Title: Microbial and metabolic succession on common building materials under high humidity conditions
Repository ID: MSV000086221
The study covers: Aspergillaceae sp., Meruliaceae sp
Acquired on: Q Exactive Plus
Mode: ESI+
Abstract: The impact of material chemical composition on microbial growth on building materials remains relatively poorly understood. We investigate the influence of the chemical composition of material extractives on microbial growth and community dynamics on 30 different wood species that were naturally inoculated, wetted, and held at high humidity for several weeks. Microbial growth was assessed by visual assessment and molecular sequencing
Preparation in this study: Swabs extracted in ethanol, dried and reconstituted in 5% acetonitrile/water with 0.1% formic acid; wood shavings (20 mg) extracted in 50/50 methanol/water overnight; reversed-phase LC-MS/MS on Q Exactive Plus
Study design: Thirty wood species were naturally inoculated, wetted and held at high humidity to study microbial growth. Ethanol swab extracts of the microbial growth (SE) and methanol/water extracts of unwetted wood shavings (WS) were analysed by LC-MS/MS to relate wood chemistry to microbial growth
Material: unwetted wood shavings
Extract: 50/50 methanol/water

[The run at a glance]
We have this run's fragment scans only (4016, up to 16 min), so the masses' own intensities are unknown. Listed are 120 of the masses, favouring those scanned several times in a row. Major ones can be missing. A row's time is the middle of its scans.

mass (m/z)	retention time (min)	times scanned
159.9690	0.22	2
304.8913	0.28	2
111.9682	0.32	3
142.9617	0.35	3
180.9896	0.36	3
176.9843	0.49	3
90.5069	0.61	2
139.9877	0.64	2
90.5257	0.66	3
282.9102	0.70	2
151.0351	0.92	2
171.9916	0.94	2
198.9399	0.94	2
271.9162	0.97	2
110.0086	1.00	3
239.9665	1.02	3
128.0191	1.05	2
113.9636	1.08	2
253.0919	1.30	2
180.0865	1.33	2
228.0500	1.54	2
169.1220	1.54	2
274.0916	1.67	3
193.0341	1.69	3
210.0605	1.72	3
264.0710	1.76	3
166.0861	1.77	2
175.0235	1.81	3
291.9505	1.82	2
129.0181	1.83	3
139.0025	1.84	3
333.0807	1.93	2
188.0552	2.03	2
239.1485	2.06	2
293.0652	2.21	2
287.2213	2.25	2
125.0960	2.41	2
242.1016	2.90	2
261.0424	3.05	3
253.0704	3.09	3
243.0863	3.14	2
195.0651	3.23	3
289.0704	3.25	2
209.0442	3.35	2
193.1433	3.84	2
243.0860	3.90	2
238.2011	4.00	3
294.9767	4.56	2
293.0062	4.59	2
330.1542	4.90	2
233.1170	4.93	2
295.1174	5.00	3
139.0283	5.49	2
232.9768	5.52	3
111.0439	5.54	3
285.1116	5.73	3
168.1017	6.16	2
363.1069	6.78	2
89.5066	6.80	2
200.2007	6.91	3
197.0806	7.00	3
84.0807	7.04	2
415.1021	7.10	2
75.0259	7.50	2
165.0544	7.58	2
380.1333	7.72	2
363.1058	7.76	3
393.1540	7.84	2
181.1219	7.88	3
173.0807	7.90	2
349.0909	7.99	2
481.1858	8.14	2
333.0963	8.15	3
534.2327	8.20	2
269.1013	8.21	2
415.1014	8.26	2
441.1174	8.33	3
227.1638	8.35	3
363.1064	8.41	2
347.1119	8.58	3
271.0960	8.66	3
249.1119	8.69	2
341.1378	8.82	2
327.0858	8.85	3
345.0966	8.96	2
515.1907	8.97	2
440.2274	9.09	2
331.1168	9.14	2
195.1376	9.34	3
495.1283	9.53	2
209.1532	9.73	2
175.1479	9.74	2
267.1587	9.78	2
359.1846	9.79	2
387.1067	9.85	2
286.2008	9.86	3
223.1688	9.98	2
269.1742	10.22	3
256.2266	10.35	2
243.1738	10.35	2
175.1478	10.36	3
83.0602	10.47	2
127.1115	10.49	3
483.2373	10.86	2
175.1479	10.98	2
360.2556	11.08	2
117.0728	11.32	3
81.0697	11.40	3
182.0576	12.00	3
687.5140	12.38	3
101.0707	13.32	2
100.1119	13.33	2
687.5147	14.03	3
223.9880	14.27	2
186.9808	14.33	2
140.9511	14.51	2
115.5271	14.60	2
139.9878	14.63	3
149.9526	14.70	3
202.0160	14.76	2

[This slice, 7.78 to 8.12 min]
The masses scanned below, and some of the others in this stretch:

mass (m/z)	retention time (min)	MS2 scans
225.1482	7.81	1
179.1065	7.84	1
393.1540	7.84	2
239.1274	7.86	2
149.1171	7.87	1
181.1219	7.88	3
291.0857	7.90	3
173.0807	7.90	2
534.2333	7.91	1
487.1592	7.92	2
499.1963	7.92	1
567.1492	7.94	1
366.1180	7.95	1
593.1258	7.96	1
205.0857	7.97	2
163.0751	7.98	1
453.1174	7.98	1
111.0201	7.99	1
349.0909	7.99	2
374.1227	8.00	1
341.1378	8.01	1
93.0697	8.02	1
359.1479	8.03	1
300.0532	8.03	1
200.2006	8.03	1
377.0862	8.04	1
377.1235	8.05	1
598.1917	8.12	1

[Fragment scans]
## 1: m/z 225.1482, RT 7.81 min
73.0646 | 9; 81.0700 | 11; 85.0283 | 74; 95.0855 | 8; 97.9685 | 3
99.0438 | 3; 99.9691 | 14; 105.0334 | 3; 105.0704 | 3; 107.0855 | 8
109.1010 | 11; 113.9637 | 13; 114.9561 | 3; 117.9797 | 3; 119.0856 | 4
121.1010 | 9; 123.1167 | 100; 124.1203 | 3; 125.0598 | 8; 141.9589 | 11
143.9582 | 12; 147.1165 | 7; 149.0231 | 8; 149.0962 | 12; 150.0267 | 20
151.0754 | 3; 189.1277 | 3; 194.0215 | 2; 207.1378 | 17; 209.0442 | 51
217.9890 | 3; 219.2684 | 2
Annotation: Composition C13H21O3+; not identified further.
Structure candidates for C13H20O3 [M+H]+, most likely first:
  CC(=O)CC(=O)C1=C(C)CC(O)CC1(C)C 0.14
  other 0.86
Peak formulas, by exact mass:
  73.0646 C4H9O+
  81.0700 C6H9+
  85.0283 C4H5O2+
  95.0855 C7H11+
  107.0855 C8H11+
  109.1010 C8H13+
  121.1010 C9H13+
  123.1167 C9H15+
  125.0598 C7H9O2+
  147.1165 C11H15+ (loss of C2H6O3)
  149.0962 C10H13O+ (loss of C3H8O2)
  207.1378 C13H19O2+ (loss of H2O)

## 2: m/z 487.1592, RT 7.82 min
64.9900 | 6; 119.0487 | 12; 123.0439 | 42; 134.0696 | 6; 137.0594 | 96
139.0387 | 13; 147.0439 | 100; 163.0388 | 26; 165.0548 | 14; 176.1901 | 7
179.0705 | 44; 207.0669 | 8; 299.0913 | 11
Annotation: Composition C25H27O10+; not identified further. Class: Flavonoids.
Peak formulas, by exact mass:
  119.0487 C8H7O+
  123.0439 C7H7O2+
  137.0594 C8H9O2+
  139.0387 C7H7O3+
  147.0439 C9H7O2+
  163.0388 C9H7O3+
  165.0548 C9H9O3+
  179.0705 C10H11O3+
  299.0913 C17H15O5+

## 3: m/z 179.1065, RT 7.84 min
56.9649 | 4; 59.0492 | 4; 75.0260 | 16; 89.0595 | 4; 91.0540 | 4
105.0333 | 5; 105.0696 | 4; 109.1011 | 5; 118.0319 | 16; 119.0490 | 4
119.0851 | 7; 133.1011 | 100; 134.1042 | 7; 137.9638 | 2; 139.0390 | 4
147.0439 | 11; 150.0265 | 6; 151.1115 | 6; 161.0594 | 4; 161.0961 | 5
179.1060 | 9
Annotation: Ion C11H15O2+, likely [M+H]+ of C11H14O2; structure open.
Peak formulas, by exact mass:
  59.0492 C3H7O+
  91.0540 C7H7+ (loss of C4H8O2)
  105.0333 C7H5O+ (loss of C4H10O)
  105.0696 C8H9+ (loss of C3H6O2)
  109.1011 C8H13+ (loss of C3H2O2)
  119.0851 C9H11+ (loss of C2H4O2)
  133.1011 C10H13+ (loss of CH2O2)
  151.1115 C10H15O+ (loss of CO)
  161.0961 C11H13O+ (loss of H2O)
  179.1060 precursor

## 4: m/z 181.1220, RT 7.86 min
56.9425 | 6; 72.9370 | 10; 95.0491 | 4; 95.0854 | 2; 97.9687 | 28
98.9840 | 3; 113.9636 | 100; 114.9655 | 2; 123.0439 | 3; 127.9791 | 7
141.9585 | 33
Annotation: Ion formula probably C11H17O2+. Another ion of the same compound would help confirm this. Some main peaks are unassigned, so the spectrum may be mixed.

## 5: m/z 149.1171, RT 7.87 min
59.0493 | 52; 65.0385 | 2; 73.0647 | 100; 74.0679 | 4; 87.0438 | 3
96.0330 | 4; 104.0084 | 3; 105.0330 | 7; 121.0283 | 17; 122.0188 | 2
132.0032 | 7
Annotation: Ion C7H17O3+, likely [M+H]+ of C7H16O3; structure open. Class: Organooxygen compounds.
Peak formulas, by exact mass:
  59.0493 C3H7O+ (loss of C4H10O2)
  73.0647 C4H9O+ (loss of C3H8O2)

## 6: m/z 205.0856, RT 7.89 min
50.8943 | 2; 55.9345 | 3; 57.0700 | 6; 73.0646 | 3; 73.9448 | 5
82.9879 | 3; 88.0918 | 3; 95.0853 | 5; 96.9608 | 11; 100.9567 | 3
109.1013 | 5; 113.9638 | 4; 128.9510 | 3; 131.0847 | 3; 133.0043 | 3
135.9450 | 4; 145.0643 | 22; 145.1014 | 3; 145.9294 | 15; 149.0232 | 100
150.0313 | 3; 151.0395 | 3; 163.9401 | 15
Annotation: Composition C12H13O3+; not identified further.
Structure candidates for C12H14O4 [M+H-H2O]+, most likely first:
  Diethyl phthalate, CCOC(=O)c1ccccc1C(=O)OCC 0.23
  Monobutyl phthalate, CCCCOC(=O)c1ccccc1C(=O)O 0.08
  other 0.69
Peak formulas, by exact mass:
  57.0700 C4H9+
  145.0643 C10H9O+ (loss of C2H4O2)
  149.0232 C8H5O3+ (loss of C4H8)

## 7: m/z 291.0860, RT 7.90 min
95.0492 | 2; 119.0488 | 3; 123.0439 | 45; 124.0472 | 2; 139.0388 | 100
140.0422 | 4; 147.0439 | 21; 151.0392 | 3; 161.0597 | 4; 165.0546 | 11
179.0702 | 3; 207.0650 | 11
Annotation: C15H14O6, seen as [M+H]+. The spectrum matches epicatechin, Oc1cc(O)c2c(c1)OC(c1ccc(O)c(O)c1)C(O)C2 (MSI level 2). The spectrum does not separate it from 3`,4,4`,5,7-Pentahydroxyflavan (Oc1cc(O)c2c(c1)OC(c1ccc(O)c(O)c1)CC2O). Class: Phenylpropanoids and polyketides / Flavonoids.
Peak formulas, by exact mass:
  95.0492 C6H7O+
  119.0488 C8H7O+
  123.0439 C7H7O2+
  139.0388 C7H7O3+
  147.0439 C9H7O2+
  151.0392 C8H7O3+
  161.0597 C10H9O2+
  165.0546 C9H9O3+
  179.0702 C10H11O3+
  207.0650 C11H11O4+ (loss of C4H4O2)

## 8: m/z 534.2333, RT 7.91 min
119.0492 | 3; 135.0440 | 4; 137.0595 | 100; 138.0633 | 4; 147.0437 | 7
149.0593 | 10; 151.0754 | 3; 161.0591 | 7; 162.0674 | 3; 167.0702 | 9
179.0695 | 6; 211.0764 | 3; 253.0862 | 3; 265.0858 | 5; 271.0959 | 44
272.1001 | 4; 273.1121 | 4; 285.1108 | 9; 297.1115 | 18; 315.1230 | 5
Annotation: Ion C27H36NO10+, likely [M+NH4]+ of C27H32O10; structure open. Class: Dibenzylbutane lignans.
Structure candidates for C27H32O10 [M+NH4]+, most likely first:
  COc1cc(C(O)C(CO)Oc2ccc(C(O)C(CO)c3ccc(O)c(OC)c3)cc2OC)ccc1O 0.44
  COc1cc(C(O)C(CO)Oc2ccc(C(O)C(CO)Oc3ccccc3OC)cc2OC)ccc1O 0.06
  other 0.50
Peak formulas, by exact mass:
  137.0595 C8H9O2+
  147.0437 C9H7O2+
  149.0593 C9H9O2+
  161.0591 C10H9O2+
  167.0702 C9H11O3+
  179.0695 C10H11O3+
  265.0858 C17H13O3+
  271.0959 C16H15O4+
  273.1121 C16H17O4+
  285.1108 C17H17O4+
  297.1115 C18H17O4+
  315.1230 C18H19O5+

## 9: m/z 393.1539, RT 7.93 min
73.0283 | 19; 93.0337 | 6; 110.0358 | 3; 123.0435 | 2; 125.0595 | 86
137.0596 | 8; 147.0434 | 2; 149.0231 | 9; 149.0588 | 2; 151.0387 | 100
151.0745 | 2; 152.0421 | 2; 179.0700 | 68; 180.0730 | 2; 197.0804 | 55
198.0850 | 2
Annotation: Composition C20H25O8+; not identified further. Class: Organooxygen compounds.
Peak formulas, by exact mass:
  73.0283 C3H5O2+
  93.0337 C6H5O+
  125.0595 C7H9O2+
  137.0596 C8H9O2+
  149.0231 C8H5O3+
  151.0387 C8H7O3+
  179.0700 C10H11O3+
  197.0804 C10H13O4+

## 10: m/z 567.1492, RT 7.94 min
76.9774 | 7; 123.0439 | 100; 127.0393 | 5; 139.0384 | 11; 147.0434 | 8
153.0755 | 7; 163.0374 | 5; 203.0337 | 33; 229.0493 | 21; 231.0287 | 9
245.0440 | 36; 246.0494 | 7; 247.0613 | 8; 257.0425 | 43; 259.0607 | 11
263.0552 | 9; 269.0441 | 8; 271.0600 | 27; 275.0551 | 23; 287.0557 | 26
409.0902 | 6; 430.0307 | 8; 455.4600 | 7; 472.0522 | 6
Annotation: Fragments with one fitting formula: 153.0755 C5H13O5+, 139.0384 C7H7O3+, 127.0393 C6H7O3+, 123.0439 C7H7O2+. Ranked ion formulas (unconfirmed): C24H32NaO12S+ 0.20. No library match.

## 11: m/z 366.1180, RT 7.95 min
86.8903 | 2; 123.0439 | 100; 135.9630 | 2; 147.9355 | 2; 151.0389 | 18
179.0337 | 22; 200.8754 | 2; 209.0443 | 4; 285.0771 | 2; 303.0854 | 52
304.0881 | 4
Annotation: Composition C17H20NO8+; not identified further.
Peak formulas, by exact mass:
  123.0439 C7H7O2+
  151.0389 C8H7O3+
  179.0337 C9H7O4+
  303.0854 C16H15O6+ (loss of CH5NO2)

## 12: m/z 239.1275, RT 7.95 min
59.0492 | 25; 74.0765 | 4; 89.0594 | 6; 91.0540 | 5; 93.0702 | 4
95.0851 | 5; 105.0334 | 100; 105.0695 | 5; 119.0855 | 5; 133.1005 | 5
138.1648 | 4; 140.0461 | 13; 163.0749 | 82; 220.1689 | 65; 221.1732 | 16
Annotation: Ion C13H19O4+, likely [M+H]+ of C13H18O4; structure open.
Structure candidates for C13H18O4 [M+H]+, most likely first:
  2-[2-(2-methoxyethoxy)ethoxy]-1-phenylethanone, COCCOCCOCC(=O)c1ccccc1 0.14
  1-(2-hydroxypropoxy)propan-2-yl benzoate, CC(O)COCC(C)OC(=O)c1ccccc1 0.09
  other 0.77
Peak formulas, by exact mass:
  59.0492 C3H7O+
  89.0594 C4H9O2+
  91.0540 C7H7+
  93.0702 C7H9+
  95.0851 C7H11+
  105.0334 C7H5O+
  105.0695 C8H9+
  119.0855 C9H11+
  133.1005 C10H13+
  140.0461 C7H8O3+•
  163.0749 C10H11O2+ (loss of C3H8O2)

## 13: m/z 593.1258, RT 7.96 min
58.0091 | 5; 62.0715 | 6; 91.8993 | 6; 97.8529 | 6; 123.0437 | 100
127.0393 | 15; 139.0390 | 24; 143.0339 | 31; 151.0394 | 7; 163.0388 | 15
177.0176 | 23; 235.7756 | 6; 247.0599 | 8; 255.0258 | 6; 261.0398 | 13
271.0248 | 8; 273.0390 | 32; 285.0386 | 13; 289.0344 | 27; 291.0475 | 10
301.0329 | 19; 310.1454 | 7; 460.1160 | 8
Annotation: Fragments with one fitting formula: 143.0339 C6H7O4+, 139.0390 C7H7O3+, 127.0393 C6H7O3+, 123.0437 C7H7O2+. Formula: undetermined. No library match.

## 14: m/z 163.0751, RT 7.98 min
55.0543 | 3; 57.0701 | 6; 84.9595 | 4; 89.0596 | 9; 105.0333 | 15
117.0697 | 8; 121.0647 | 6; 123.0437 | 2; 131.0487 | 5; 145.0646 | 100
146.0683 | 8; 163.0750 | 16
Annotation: Composition C10H11O2+; not identified further. Possibly formed in the source.
Peak formulas, by exact mass:
  105.0333 C7H5O+ (loss of C3H6O)
  117.0697 C9H9+ (loss of CH2O2)
  121.0647 C8H9O+ (loss of C2H2O)
  131.0487 C9H7O+ (loss of CH4O)
  145.0646 C10H9O+ (loss of H2O)
  163.0750 precursor

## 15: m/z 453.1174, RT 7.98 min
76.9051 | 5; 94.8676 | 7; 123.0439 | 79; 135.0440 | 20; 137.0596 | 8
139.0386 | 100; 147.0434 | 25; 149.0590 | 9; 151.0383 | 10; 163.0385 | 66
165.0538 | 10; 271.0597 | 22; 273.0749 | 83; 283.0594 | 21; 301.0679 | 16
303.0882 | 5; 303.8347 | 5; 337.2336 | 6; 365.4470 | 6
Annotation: Composition C24H21O9+; not identified further. Class: Flavonoids.
Peak formulas, by exact mass:
  123.0439 C7H7O2+
  135.0440 C8H7O2+
  137.0596 C8H9O2+
  139.0386 C7H7O3+
  147.0434 C9H7O2+
  149.0590 C9H9O2+
  151.0383 C8H7O3+
  163.0385 C9H7O3+
  165.0538 C9H9O3+
  271.0597 C15H11O5+
  273.0749 C15H13O5+
  283.0594 C16H11O5+

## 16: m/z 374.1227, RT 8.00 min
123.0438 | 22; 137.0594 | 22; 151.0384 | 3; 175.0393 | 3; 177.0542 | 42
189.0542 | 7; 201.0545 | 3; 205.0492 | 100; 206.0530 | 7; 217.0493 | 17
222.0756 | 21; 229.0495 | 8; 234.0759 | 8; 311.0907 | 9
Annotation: Ion C19H20NO7+, likely [M+H]+ of C19H19NO7; structure open. Class: Flavonoids.
Peak formulas, by exact mass:
  123.0438 C7H7O2+
  137.0594 C8H9O2+
  177.0542 C10H9O3+
  189.0542 C11H9O3+
  205.0492 C11H9O4+
  217.0493 C12H9O4+
  222.0756 C11H12NO4+
  229.0495 C13H9O4+
  234.0759 C12H12NO4+
  311.0907 C18H15O5+ (loss of CH5NO2)

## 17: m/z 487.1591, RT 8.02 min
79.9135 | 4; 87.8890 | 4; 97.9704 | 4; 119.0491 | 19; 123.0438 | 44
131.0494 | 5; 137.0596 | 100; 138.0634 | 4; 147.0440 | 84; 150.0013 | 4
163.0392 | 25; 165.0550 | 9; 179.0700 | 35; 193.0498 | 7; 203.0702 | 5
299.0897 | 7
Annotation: Composition C25H27O10+; not identified further. Class: Flavonoids.
Peak formulas, by exact mass:
  119.0491 C8H7O+
  123.0438 C7H7O2+
  131.0494 C9H7O+
  137.0596 C8H9O2+
  147.0440 C9H7O2+
  163.0392 C9H7O3+
  165.0550 C9H9O3+
  179.0700 C10H11O3+
  193.0498 C10H9O4+
  203.0702 C12H11O3+

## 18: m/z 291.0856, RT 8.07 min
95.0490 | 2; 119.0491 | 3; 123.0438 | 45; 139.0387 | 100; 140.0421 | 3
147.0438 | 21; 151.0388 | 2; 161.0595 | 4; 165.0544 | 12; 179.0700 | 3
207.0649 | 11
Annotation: epicatechin, C15H14O6, [M+H]+, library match (level 2). SMILES Oc1cc(O)c2c(c1)OC(c1ccc(O)c(O)c1)C(O)C2 The spectrum does not separate it from 3`,4,4`,5,7-Pentahydroxyflavan (Oc1cc(O)c2c(c1)OC(c1ccc(O)c(O)c1)CC2O). Belongs to Phenylpropanoids and polyketides / Flavonoids.
Peak formulas, by exact mass:
  95.0490 C6H7O+
  119.0491 C8H7O+
  123.0438 C7H7O2+
  139.0387 C7H7O3+
  147.0438 C9H7O2+
  151.0388 C8H7O3+
  161.0595 C10H9O2+
  165.0544 C9H9O3+
  179.0700 C10H11O3+
  207.0649 C11H11O4+ (loss of C4H4O2)

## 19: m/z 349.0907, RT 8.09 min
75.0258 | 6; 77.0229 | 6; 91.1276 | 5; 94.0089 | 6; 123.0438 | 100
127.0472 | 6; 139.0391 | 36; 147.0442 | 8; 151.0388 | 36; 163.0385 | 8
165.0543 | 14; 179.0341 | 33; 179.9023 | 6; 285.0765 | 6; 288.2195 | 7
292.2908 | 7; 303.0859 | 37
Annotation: Ion C17H17O8+, likely [M+H]+ of C17H16O8; structure open. Class: Flavonoids.
Structure candidates for C17H16O8 [M+H]+, most likely first:
  O=C(O)Cc1c(O)cc(O)c2c1OC(c1ccc(O)c(O)c1)C(O)C2 0.35
  O=C(O)Cc1c(O)cc2c(c1O)CC(O)C(c1ccc(O)c(O)c1)O2 0.08
  other 0.57
Peak formulas, by exact mass:
  77.0229 C2H5O3+
  123.0438 C7H7O2+
  139.0391 C7H7O3+
  147.0442 C9H7O2+
  151.0388 C8H7O3+
  163.0385 C9H7O3+
  165.0543 C9H9O3+
  179.0341 C9H7O4+
  303.0859 C16H15O6+ (loss of CH2O2)

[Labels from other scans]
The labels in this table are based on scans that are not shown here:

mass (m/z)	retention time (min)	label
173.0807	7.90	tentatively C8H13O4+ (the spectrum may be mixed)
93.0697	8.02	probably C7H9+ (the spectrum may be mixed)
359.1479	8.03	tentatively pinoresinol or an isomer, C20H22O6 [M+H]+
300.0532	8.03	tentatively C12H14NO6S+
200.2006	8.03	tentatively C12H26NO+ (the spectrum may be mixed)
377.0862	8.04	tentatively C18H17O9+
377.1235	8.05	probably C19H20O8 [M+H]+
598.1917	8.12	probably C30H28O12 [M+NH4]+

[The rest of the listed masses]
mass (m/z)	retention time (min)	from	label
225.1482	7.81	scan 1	C13H21O3+
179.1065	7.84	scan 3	probably C11H14O2 [M+H]+
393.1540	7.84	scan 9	C20H25O8+
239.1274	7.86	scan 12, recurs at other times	probably C13H18O4 [M+H]+ (perhaps background, or a peak's tail)
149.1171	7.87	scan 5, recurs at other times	probably C7H16O3 [M+H]+ (perhaps background, or a peak's tail)
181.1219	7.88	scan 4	tentatively C11H17O2+ (the spectrum may be mixed)
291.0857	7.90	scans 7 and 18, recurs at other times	putatively epicatechin or an isomer, C15H14O6 [M+H]+ (perhaps background, or a peak's tail)
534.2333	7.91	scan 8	probably C27H32O10 [M+NH4]+
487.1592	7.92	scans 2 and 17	C25H27O10+
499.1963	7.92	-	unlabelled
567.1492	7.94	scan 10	unlabelled
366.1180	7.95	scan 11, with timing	probably [M+NH4]+ of the molecule that gives 349.0909 (C17H16O8)
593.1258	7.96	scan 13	unlabelled
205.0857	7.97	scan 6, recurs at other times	C12H13O3+ (perhaps background, or a peak's tail)
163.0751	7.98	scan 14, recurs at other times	C10H11O2+ (perhaps background, or a peak's tail)
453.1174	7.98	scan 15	C24H21O9+
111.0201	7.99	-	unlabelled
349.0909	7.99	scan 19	probably C17H16O8 [M+H]+
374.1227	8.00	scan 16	probably C19H19NO7 [M+H]+
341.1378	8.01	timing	probably [M+H-H2O]+ of the molecule that gives 359.1479 (tentatively pinoresinol or an isomer)

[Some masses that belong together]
- At 7.99 min, 2 masses probably come from one molecule, C17H16O8: 349.0909 [M+H]+ and 366.1180 [M+NH4]+.
- At 8.03 min, 2 masses probably come from one molecule, tentatively pinoresinol or an isomer (C20H22O6): 359.1479 [M+H]+ and 341.1378 [M+H-H2O]+.